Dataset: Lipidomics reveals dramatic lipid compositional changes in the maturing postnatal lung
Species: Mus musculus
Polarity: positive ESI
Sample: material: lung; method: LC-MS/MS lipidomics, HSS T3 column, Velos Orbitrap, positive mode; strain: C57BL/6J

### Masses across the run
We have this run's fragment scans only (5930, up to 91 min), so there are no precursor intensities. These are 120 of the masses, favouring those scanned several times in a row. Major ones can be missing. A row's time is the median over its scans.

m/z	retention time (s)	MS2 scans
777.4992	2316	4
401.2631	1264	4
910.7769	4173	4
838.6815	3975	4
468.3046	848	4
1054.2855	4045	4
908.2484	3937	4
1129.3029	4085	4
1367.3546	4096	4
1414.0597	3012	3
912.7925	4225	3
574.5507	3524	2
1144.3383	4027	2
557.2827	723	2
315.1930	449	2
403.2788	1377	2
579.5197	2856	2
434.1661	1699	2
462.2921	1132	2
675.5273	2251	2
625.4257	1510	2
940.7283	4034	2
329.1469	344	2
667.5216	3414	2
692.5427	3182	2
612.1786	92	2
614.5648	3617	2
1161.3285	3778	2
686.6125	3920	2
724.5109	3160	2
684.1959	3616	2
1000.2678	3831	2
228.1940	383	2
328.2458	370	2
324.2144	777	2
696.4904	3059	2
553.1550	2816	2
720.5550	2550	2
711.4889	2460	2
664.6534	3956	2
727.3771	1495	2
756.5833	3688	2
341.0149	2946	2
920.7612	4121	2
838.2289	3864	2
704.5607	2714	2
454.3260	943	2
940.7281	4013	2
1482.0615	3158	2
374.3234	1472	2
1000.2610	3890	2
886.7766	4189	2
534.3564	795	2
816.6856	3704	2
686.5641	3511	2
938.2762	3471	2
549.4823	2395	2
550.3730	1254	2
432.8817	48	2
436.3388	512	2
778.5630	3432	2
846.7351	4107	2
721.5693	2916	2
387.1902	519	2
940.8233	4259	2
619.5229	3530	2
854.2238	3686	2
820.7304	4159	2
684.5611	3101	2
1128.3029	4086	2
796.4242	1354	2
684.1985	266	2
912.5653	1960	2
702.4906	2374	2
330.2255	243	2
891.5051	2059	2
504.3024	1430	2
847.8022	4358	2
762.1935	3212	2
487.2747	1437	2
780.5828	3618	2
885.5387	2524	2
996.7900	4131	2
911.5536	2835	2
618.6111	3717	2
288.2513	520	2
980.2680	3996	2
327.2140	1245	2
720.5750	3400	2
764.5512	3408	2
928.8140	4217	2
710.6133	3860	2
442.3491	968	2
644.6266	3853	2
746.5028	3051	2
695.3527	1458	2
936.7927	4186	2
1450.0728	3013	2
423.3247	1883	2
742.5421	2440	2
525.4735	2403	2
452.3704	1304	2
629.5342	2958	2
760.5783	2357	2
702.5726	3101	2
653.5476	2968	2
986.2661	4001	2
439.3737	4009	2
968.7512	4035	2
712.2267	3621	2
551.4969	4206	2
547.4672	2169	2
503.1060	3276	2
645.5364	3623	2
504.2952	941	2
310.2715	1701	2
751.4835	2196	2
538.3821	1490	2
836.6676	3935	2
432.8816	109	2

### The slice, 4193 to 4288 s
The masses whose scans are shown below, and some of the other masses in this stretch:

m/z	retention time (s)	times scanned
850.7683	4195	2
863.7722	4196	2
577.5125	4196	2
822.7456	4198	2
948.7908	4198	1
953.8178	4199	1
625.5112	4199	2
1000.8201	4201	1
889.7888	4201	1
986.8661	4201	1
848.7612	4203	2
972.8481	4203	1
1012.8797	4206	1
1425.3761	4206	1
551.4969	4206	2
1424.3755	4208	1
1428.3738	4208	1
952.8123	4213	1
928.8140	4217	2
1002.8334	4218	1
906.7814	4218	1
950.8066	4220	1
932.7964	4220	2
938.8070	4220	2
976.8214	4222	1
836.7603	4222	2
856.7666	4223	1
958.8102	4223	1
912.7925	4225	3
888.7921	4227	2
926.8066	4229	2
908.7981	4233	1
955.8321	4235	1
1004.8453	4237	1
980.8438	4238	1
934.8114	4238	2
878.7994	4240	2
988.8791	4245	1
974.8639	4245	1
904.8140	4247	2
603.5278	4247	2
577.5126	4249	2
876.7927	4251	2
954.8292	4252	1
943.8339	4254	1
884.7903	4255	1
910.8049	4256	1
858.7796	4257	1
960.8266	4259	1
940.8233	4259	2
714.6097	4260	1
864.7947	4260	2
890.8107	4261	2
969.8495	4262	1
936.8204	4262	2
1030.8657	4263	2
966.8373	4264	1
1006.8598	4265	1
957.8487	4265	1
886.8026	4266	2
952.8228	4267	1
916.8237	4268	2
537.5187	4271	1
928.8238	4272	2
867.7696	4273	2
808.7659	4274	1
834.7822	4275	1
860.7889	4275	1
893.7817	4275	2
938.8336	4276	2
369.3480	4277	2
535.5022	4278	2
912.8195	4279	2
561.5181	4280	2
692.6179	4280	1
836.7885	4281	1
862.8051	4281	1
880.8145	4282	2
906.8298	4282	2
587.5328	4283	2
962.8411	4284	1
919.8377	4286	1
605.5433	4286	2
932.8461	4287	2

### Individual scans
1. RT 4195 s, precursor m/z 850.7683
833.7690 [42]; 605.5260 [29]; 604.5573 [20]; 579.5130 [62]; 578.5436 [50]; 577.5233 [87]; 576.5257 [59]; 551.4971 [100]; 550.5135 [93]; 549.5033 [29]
Tentative composition C53H102NO6+. What was isolated is the M+2 isotope of that ion.

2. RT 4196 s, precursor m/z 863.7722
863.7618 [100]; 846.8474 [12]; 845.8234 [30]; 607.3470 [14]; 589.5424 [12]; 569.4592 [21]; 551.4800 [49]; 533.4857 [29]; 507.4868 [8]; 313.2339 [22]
Composition C53H103N2O6+; not identified further. Another ion of the same compound would help confirm this.

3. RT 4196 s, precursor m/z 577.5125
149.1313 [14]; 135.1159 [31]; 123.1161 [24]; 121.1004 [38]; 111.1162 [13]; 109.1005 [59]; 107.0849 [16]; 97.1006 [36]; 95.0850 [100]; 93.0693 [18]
Likely formula C37H70O5 ([M+H-H2O]+, ion C37H69O4+). Class: Glycerolipids.
Peak assignments: 149.1313 C11H17+; 135.1159 C10H15+; 123.1161 C9H15+; 121.1004 C9H13+; 111.1162 C8H15+; 109.1005 C8H13+; 107.0849 C8H11+; 97.1006 C7H13+; 95.0850 C7H11+; 93.0693 C7H9+

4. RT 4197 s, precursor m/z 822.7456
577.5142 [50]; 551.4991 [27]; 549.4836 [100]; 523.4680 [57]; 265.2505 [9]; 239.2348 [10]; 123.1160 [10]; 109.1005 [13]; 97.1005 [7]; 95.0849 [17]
Lipid: TG 48:1 (C51H96O6, [M+NH4]+).
Peak assignments: 577.5142 C37H69O4+; 551.4991 C35H67O4+; 549.4836 C35H65O4+; 523.4680 C33H63O4+; 265.2505 C18H33O+; 239.2348 C16H31O+; 123.1160 C9H15+; 109.1005 C8H13+; 97.1005 C7H13+; 95.0849 C7H11+

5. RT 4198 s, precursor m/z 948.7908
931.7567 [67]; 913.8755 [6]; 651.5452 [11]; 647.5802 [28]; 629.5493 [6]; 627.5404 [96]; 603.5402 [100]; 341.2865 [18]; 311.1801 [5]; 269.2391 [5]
Tentative composition C61H106NO6+. Class: Glycerolipids.
Peak assignments: 647.5802 C41H77NO4+•

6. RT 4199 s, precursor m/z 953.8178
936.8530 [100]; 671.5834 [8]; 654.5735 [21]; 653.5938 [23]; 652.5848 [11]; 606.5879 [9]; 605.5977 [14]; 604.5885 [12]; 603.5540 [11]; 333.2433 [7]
Composition C60H109N2O6+; not identified further. Another ion of the same compound would help confirm this.

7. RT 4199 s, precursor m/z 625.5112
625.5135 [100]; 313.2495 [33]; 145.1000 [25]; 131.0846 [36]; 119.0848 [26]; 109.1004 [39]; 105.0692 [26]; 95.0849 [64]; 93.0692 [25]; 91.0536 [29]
Likely formula C41H70O5 ([M+H-H2O]+, ion C41H69O4+). Class: Glycerolipids.
Peak assignments: 625.5135 C41H69O4+ (precursor); 313.2495 C22H33O+; 145.1000 C11H13+; 131.0846 C10H11+; 119.0848 C9H11+; 109.1004 C8H13+; 105.0692 C8H9+; 95.0849 C7H11+; 93.0692 C7H9+; 91.0536 C7H7+

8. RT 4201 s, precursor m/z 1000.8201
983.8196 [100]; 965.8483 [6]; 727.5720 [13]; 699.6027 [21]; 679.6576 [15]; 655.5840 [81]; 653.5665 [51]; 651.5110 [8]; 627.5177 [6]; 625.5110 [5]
Tentative composition C65H110NO6+. This scan alone may not settle the call.
Peak assignments: 983.8196 C65H109NO5+•; 727.5720 C45H77NO6+•; 699.6027 C49H79O2+; 655.5840 C40H79O6+; 653.5665 C40H77O6+

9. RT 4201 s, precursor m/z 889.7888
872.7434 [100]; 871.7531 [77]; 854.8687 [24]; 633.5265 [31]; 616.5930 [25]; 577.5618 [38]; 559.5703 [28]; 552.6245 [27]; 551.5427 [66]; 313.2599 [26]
Tentative composition C55H105N2O6+. Another ion of the same compound would help confirm this.

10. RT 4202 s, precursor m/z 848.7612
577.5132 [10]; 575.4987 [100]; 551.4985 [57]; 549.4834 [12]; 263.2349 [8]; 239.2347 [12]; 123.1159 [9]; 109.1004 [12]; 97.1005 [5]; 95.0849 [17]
Lipid: TG 50:2 (C53H98O6, [M+NH4]+). Sum composition; the individual chains are not resolved.
Peak assignments: 577.5132 C37H69O4+; 575.4987 C37H67O4+; 551.4985 C35H67O4+; 549.4834 C35H65O4+; 263.2349 C18H31O+; 239.2347 C16H31O+; 123.1159 C9H15+; 109.1004 C8H13+; 97.1005 C7H13+; 95.0849 C7H11+

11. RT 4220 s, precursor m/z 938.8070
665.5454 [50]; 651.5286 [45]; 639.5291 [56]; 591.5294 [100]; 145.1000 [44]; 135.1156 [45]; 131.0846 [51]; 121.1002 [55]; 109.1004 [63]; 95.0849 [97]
Lipid: TG 57:6 (C60H104O6, [M+NH4]+). Sum composition; the individual chains are not resolved.
Peak assignments: 665.5454 C44H73O4+; 651.5286 C43H71O4+; 639.5291 C42H71O4+; 591.5294 C38H71O4+; 145.1000 C11H13+; 135.1156 C10H15+; 131.0846 C10H11+; 121.1002 C9H13+; 109.1004 C8H13+; 95.0849 C7H11+

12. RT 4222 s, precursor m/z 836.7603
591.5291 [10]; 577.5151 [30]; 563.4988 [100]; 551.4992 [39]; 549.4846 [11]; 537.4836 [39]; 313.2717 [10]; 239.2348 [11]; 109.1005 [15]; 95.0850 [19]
triacylglycerol; TG 49:1; C52H98O6; [M+NH4]+.
Peak assignments: 591.5291 C38H71O4+; 577.5151 C37H69O4+; 563.4988 C36H67O4+; 551.4992 C35H67O4+; 549.4846 C35H65O4+; 537.4836 C34H65O4+; 313.2717 C19H37O3+; 239.2348 C16H31O+; 109.1005 C8H13+; 95.0850 C7H11+

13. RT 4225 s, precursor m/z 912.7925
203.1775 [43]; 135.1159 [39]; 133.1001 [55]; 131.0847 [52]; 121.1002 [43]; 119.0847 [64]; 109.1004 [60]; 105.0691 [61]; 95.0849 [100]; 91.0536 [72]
Likely formula C58H102O6 ([M+NH4]+, ion C58H106NO6+). Class: Glycerolipids.
Peak assignments: 203.1775 C15H23+; 135.1159 C10H15+; 133.1001 C10H13+; 131.0847 C10H11+; 121.1002 C9H13+; 119.0847 C9H11+; 109.1004 C8H13+; 105.0691 C8H9+; 95.0849 C7H11+; 91.0536 C7H7+

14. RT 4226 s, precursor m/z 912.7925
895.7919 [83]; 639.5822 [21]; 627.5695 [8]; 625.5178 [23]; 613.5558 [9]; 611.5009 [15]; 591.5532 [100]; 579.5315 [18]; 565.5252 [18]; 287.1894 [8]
Composition C58H106NO6+; not identified further. Class: Glycerolipids.
Peak assignments: 895.7919 C58H105NO5+•; 627.5695 C42H75O3+; 625.5178 C41H69O4+; 611.5009 C40H67O4+; 579.5315 C37H71O4+

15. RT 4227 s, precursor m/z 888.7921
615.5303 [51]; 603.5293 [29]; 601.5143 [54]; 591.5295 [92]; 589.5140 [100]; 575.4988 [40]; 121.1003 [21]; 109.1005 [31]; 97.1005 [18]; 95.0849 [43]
triacylglycerol; TG 53:3; C56H102O6; [M+NH4]+. Sum composition; the individual chains are not resolved.
Peak assignments: 615.5303 C40H71O4+; 603.5293 C39H71O4+; 601.5143 C39H69O4+; 591.5295 C38H71O4+; 589.5140 C38H69O4+; 575.4988 C37H67O4+; 121.1003 C9H13+; 109.1005 C8H13+; 97.1005 C7H13+; 95.0849 C7H11+

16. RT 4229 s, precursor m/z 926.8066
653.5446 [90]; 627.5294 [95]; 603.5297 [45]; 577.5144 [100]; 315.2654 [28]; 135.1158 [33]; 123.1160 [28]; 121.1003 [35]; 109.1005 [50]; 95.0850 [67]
triacylglycerol; TG 56:5; C59H104O6; [M+NH4]+.
Peak assignments: 653.5446 C43H73O4+; 627.5294 C41H71O4+; 603.5297 C39H71O4+; 577.5144 C37H69O4+; 315.2654 C22H35O+; 135.1158 C10H15+; 123.1160 C9H15+; 121.1003 C9H13+; 109.1005 C8H13+; 95.0850 C7H11+

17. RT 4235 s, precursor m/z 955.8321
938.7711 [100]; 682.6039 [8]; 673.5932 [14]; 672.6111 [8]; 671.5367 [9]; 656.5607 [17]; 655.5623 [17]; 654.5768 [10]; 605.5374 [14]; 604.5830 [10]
Tentative composition C60H111N2O6+. Another ion of the same compound would help confirm this.

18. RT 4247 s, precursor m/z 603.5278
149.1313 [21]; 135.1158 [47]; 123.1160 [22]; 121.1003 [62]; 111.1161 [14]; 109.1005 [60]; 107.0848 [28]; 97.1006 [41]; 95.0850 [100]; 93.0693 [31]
Composition C39H71O4+; not identified further. Class: Glycerolipids.
Peak assignments: 149.1313 C11H17+; 135.1158 C10H15+; 123.1160 C9H15+; 121.1003 C9H13+; 111.1161 C8H15+; 109.1005 C8H13+; 107.0848 C8H11+; 97.1006 C7H13+; 95.0850 C7H11+; 93.0693 C7H9+

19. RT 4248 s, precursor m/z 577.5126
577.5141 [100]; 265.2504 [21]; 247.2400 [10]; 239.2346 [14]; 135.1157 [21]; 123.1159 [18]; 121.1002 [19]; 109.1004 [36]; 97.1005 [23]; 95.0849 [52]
Composition C37H69O4+; not identified further. Class: Glycerolipids.
Peak assignments: 577.5141 C37H69O4+ (precursor); 265.2504 C18H33O+; 247.2400 C18H31+; 239.2346 C16H31O+; 135.1157 C10H15+; 123.1159 C9H15+; 121.1002 C9H13+; 109.1004 C8H13+; 97.1005 C7H13+; 95.0849 C7H11+

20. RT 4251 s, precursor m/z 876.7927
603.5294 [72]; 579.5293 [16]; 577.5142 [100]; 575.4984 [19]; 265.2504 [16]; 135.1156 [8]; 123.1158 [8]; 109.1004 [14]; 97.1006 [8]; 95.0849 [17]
[M+NH4]+ of TG 52:2, C55H102O6 (rule-based lipid annotation). Sum composition; the individual chains are not resolved.
Peak assignments: 603.5294 C39H71O4+; 579.5293 C37H71O4+; 577.5142 C37H69O4+; 575.4984 C37H67O4+; 265.2504 C18H33O+; 135.1156 C10H15+; 123.1158 C9H15+; 109.1004 C8H13+; 97.1006 C7H13+; 95.0849 C7H11+

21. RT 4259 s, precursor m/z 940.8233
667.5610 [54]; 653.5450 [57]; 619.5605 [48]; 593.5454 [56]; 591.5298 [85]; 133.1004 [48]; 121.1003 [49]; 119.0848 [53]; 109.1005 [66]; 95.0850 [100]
Lipid: TG 57:5 (C60H106O6, [M+NH4]+).
Peak assignments: 667.5610 C44H75O4+; 653.5450 C43H73O4+; 619.5605 C40H75O4+; 593.5454 C38H73O4+; 591.5298 C38H71O4+; 133.1004 C10H13+; 121.1003 C9H13+; 119.0848 C9H11+; 109.1005 C8H13+; 95.0850 C7H11+

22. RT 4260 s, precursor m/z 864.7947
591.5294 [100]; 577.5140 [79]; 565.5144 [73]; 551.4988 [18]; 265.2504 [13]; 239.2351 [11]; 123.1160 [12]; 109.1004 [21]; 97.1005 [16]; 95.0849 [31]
[M+NH4]+ of TG 51:1, C54H102O6 (rule-based lipid annotation). Only the total of carbons and double bonds is known.
Peak assignments: 591.5294 C38H71O4+; 577.5140 C37H69O4+; 565.5144 C36H69O4+; 551.4988 C35H67O4+; 265.2504 C18H33O+; 239.2351 C16H31O+; 123.1160 C9H15+; 109.1004 C8H13+; 97.1005 C7H13+; 95.0849 C7H11+

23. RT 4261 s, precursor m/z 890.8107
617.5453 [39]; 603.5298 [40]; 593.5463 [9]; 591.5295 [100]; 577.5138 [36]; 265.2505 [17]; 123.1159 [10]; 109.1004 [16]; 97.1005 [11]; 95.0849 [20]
Lipid: TG 53:2 (C56H104O6, [M+NH4]+). Sum composition; the individual chains are not resolved.
Peak assignments: 617.5453 C40H73O4+; 603.5298 C39H71O4+; 593.5463 C38H73O4+; 591.5295 C38H71O4+; 577.5138 C37H69O4+; 265.2505 C18H33O+; 123.1159 C9H15+; 109.1004 C8H13+; 97.1005 C7H13+; 95.0849 C7H11+

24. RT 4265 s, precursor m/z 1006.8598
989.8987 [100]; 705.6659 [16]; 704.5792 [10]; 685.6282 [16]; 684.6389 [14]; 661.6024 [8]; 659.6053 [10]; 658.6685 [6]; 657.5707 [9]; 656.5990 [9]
Tentative composition C65H114NO6+. What was isolated is the M+2 isotope of that ion.

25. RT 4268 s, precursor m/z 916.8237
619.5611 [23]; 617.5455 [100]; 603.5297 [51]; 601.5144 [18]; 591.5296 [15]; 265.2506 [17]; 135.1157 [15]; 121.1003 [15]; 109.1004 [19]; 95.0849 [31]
[M+NH4]+ of TG 55:3, C58H106O6 (rule-based lipid annotation). Only the total of carbons and double bonds is known.
Peak assignments: 619.5611 C40H75O4+; 617.5455 C40H73O4+; 603.5297 C39H71O4+; 601.5144 C39H69O4+; 591.5296 C38H71O4+; 265.2506 C18H33O+; 135.1157 C10H15+; 121.1003 C9H13+; 109.1004 C8H13+; 95.0849 C7H11+

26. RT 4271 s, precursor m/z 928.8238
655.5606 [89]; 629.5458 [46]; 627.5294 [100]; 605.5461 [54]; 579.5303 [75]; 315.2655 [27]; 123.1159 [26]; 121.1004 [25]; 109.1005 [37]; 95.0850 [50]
Lipid: TG 56:4 (C59H106O6, [M+NH4]+). Sum composition; the individual chains are not resolved.
Peak assignments: 655.5606 C43H75O4+; 629.5458 C41H73O4+; 627.5294 C41H71O4+; 605.5461 C39H73O4+; 579.5303 C37H71O4+; 315.2655 C22H35O+; 123.1159 C9H15+; 121.1004 C9H13+; 109.1005 C8H13+; 95.0850 C7H11+

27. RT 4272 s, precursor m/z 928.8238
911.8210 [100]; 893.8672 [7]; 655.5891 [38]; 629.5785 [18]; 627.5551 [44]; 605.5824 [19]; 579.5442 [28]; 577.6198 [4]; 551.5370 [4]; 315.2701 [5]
Composition C59H110NO6+; not identified further. Class: Glycerolipids.
Peak assignments: 911.8210 C59H109NO5+•; 627.5551 C41H73NO3+•; 605.5824 C40H77O3+; 579.5442 C41H71O+

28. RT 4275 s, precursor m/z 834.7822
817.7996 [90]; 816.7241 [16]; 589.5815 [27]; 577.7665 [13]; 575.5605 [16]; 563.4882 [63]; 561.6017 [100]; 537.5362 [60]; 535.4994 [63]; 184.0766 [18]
Tentative composition C53H104NO5+.

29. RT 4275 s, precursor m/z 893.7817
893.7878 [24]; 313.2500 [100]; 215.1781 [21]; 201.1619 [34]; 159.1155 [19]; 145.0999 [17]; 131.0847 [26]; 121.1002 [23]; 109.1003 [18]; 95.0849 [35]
Low-mass fragments fit 159.1155 C12H15+, 145.0999 C11H13+, 131.0847 C10H11+, 121.1002 C9H13+, 109.1003 C8H13+, 95.0849 C7H11+.

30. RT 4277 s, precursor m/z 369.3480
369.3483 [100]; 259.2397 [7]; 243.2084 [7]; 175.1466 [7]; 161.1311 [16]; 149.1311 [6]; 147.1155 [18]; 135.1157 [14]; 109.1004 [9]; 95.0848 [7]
Composition C27H45+; not identified further. Class: Steroids and steroid derivatives.
Peak assignments: 369.3483 C27H45+ (precursor); 259.2397 C19H31+; 243.2084 C18H27+; 175.1466 C13H19+; 161.1311 C12H17+; 149.1311 C11H17+; 147.1155 C11H15+; 135.1157 C10H15+; 109.1004 C8H13+; 95.0848 C7H11+

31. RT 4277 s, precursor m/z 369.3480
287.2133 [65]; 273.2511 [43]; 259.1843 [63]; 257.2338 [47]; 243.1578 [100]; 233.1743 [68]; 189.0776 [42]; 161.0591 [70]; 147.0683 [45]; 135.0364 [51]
Composition C27H45+; not identified further. This scan alone may not settle the call. Some main peaks are unassigned, so the spectrum may be mixed.

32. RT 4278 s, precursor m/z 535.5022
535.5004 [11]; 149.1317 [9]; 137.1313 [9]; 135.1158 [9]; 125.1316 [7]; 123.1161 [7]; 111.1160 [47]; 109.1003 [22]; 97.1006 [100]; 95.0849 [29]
Candidate ion formulas, none certain: C35H67O3+ 0.66. If C35H67O3+: assigned ions: 149.1317 C11H17+, 137.1313 C10H17+, 135.1158 C10H15+, 125.1316 C9H17+, 123.1161 C9H15+, 111.1160 C8H15+, 109.1003 C8H13+, 97.1006 C7H13+, 95.0849 C7H11+.

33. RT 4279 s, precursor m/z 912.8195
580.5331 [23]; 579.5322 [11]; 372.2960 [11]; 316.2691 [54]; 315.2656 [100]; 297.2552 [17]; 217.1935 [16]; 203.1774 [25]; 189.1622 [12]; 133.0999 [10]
Low-mass fragments fit 133.0999 C10H13+.

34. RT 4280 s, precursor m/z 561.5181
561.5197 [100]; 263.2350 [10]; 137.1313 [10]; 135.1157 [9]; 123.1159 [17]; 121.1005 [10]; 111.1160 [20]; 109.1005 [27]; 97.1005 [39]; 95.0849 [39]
Candidate ion formulas, none certain: C37H69O3+ 0.81. If C37H69O3+: assigned ions: 263.2350 C18H31O+, 137.1313 C10H17+, 135.1157 C10H15+, 123.1159 C9H15+, 121.1005 C9H13+, 111.1160 C8H15+, 109.1005 C8H13+, 97.1005 C7H13+, 95.0849 C7H11+.

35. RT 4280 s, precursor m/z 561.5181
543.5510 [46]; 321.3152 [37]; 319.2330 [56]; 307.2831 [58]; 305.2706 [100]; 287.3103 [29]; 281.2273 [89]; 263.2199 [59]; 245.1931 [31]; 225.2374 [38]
Not annotated.

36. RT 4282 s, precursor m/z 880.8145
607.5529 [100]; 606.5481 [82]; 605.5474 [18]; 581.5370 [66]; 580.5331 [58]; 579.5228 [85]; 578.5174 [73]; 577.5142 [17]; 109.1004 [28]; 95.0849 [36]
Low-mass fragments fit 109.1004 C8H13+, 95.0849 C7H11+.

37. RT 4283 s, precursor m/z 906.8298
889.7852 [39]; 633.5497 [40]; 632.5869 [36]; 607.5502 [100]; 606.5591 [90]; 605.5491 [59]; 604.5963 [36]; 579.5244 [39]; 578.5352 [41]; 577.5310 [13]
Tentative composition C57H110NO6+. What was isolated is the M+2 isotope of that ion.

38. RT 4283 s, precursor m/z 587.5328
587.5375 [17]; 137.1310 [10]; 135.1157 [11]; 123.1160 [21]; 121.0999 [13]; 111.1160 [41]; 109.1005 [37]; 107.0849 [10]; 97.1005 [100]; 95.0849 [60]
Tentative composition C39H71O3+. Another ion of the same compound would help confirm this.
Peak assignments: 587.5375 C39H71O3+ (precursor); 137.1310 C10H17+; 135.1157 C10H15+; 123.1160 C9H15+; 121.0999 C9H13+; 111.1160 C8H15+; 109.1005 C8H13+; 107.0849 C8H11+; 97.1005 C7H13+; 95.0849 C7H11+

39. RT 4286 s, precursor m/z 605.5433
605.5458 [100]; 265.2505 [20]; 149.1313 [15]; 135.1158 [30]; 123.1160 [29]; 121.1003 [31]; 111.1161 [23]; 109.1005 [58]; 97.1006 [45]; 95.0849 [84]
Composition C39H73O4+; not identified further. Class: Glycerolipids.
Peak assignments: 605.5458 C39H73O4+ (precursor); 265.2505 C18H33O+; 149.1313 C11H17+; 135.1158 C10H15+; 123.1160 C9H15+; 121.1003 C9H13+; 111.1161 C8H15+; 109.1005 C8H13+; 97.1006 C7H13+; 95.0849 C7H11+

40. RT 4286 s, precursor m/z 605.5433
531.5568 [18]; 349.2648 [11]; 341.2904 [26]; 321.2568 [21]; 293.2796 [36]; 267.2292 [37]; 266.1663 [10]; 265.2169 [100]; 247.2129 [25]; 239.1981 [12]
Composition C39H73O4+; not identified further. This scan alone may not settle the call.

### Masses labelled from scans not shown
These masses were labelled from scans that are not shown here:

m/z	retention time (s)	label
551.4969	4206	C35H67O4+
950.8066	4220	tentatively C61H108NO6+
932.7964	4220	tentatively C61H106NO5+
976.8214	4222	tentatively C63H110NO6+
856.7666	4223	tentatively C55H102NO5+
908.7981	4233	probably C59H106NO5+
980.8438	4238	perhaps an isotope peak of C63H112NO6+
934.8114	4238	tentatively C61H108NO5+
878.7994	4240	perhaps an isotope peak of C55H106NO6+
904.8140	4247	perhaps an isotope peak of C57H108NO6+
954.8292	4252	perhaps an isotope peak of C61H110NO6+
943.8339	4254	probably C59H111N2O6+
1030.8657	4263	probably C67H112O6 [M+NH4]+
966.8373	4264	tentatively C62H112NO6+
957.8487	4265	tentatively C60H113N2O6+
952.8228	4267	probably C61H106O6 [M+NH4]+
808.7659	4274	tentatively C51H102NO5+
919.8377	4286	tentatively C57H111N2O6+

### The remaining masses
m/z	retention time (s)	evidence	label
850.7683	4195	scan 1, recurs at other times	perhaps an isotope peak of C53H102NO6+ (perhaps background, or a peak's tail)
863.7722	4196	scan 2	probably C53H103N2O6+
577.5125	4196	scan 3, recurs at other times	probably C37H70O5 [M+H-H2O]+ (perhaps background, or a peak's tail)
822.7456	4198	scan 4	TG 48:1, C51H96O6 [M+NH4]+
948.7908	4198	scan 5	tentatively C61H106NO6+
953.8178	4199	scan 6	probably C60H109N2O6+
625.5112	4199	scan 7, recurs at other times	probably C41H70O5 [M+H-H2O]+ (perhaps background, or a peak's tail)
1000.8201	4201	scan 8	tentatively C65H110NO6+
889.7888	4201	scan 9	tentatively C55H105N2O6+
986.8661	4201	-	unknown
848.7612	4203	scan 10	TG 50:2, C53H98O6 [M+NH4]+
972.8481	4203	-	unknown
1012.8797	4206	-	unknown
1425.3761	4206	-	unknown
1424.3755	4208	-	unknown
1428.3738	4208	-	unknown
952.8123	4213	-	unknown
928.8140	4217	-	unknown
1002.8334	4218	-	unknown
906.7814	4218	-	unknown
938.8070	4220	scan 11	TG 57:6, C60H104O6 [M+NH4]+
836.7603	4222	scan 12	TG 49:1, C52H98O6 [M+NH4]+
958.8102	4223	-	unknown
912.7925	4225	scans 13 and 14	probably C58H102O6 [M+NH4]+
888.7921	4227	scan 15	TG 53:3, C56H102O6 [M+NH4]+
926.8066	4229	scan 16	TG 56:5, C59H104O6 [M+NH4]+
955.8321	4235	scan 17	tentatively C60H111N2O6+
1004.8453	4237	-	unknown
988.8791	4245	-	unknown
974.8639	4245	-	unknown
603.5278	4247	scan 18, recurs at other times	C39H71O4+ (perhaps background, or a peak's tail)
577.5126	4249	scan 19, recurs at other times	C37H69O4+ (perhaps background, or a peak's tail)
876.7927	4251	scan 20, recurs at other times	TG 52:2, C55H102O6 [M+NH4]+ (perhaps background, or a peak's tail)
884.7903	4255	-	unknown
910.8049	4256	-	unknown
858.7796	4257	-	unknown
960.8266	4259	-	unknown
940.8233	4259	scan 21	TG 57:5, C60H106O6 [M+NH4]+
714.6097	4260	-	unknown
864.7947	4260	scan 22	TG 51:1, C54H102O6 [M+NH4]+
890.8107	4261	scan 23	TG 53:2, C56H104O6 [M+NH4]+
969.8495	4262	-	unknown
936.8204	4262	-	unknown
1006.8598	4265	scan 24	perhaps an isotope peak of C65H114NO6+
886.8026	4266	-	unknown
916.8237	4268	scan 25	TG 55:3, C58H106O6 [M+NH4]+
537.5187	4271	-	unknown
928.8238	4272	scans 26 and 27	TG 56:4, C59H106O6 [M+NH4]+
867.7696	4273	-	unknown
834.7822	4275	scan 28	tentatively C53H104NO5+
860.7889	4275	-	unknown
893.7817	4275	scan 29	unknown
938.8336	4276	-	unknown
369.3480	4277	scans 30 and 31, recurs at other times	C27H45+ (perhaps background, or a peak's tail)
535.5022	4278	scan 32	unknown
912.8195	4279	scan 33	unknown
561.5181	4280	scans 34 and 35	unknown
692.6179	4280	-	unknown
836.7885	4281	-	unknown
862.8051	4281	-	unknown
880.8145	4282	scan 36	unknown
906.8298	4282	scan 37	perhaps an isotope peak of C57H110NO6+
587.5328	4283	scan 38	tentatively C39H71O3+
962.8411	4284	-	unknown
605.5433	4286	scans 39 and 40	C39H73O4+
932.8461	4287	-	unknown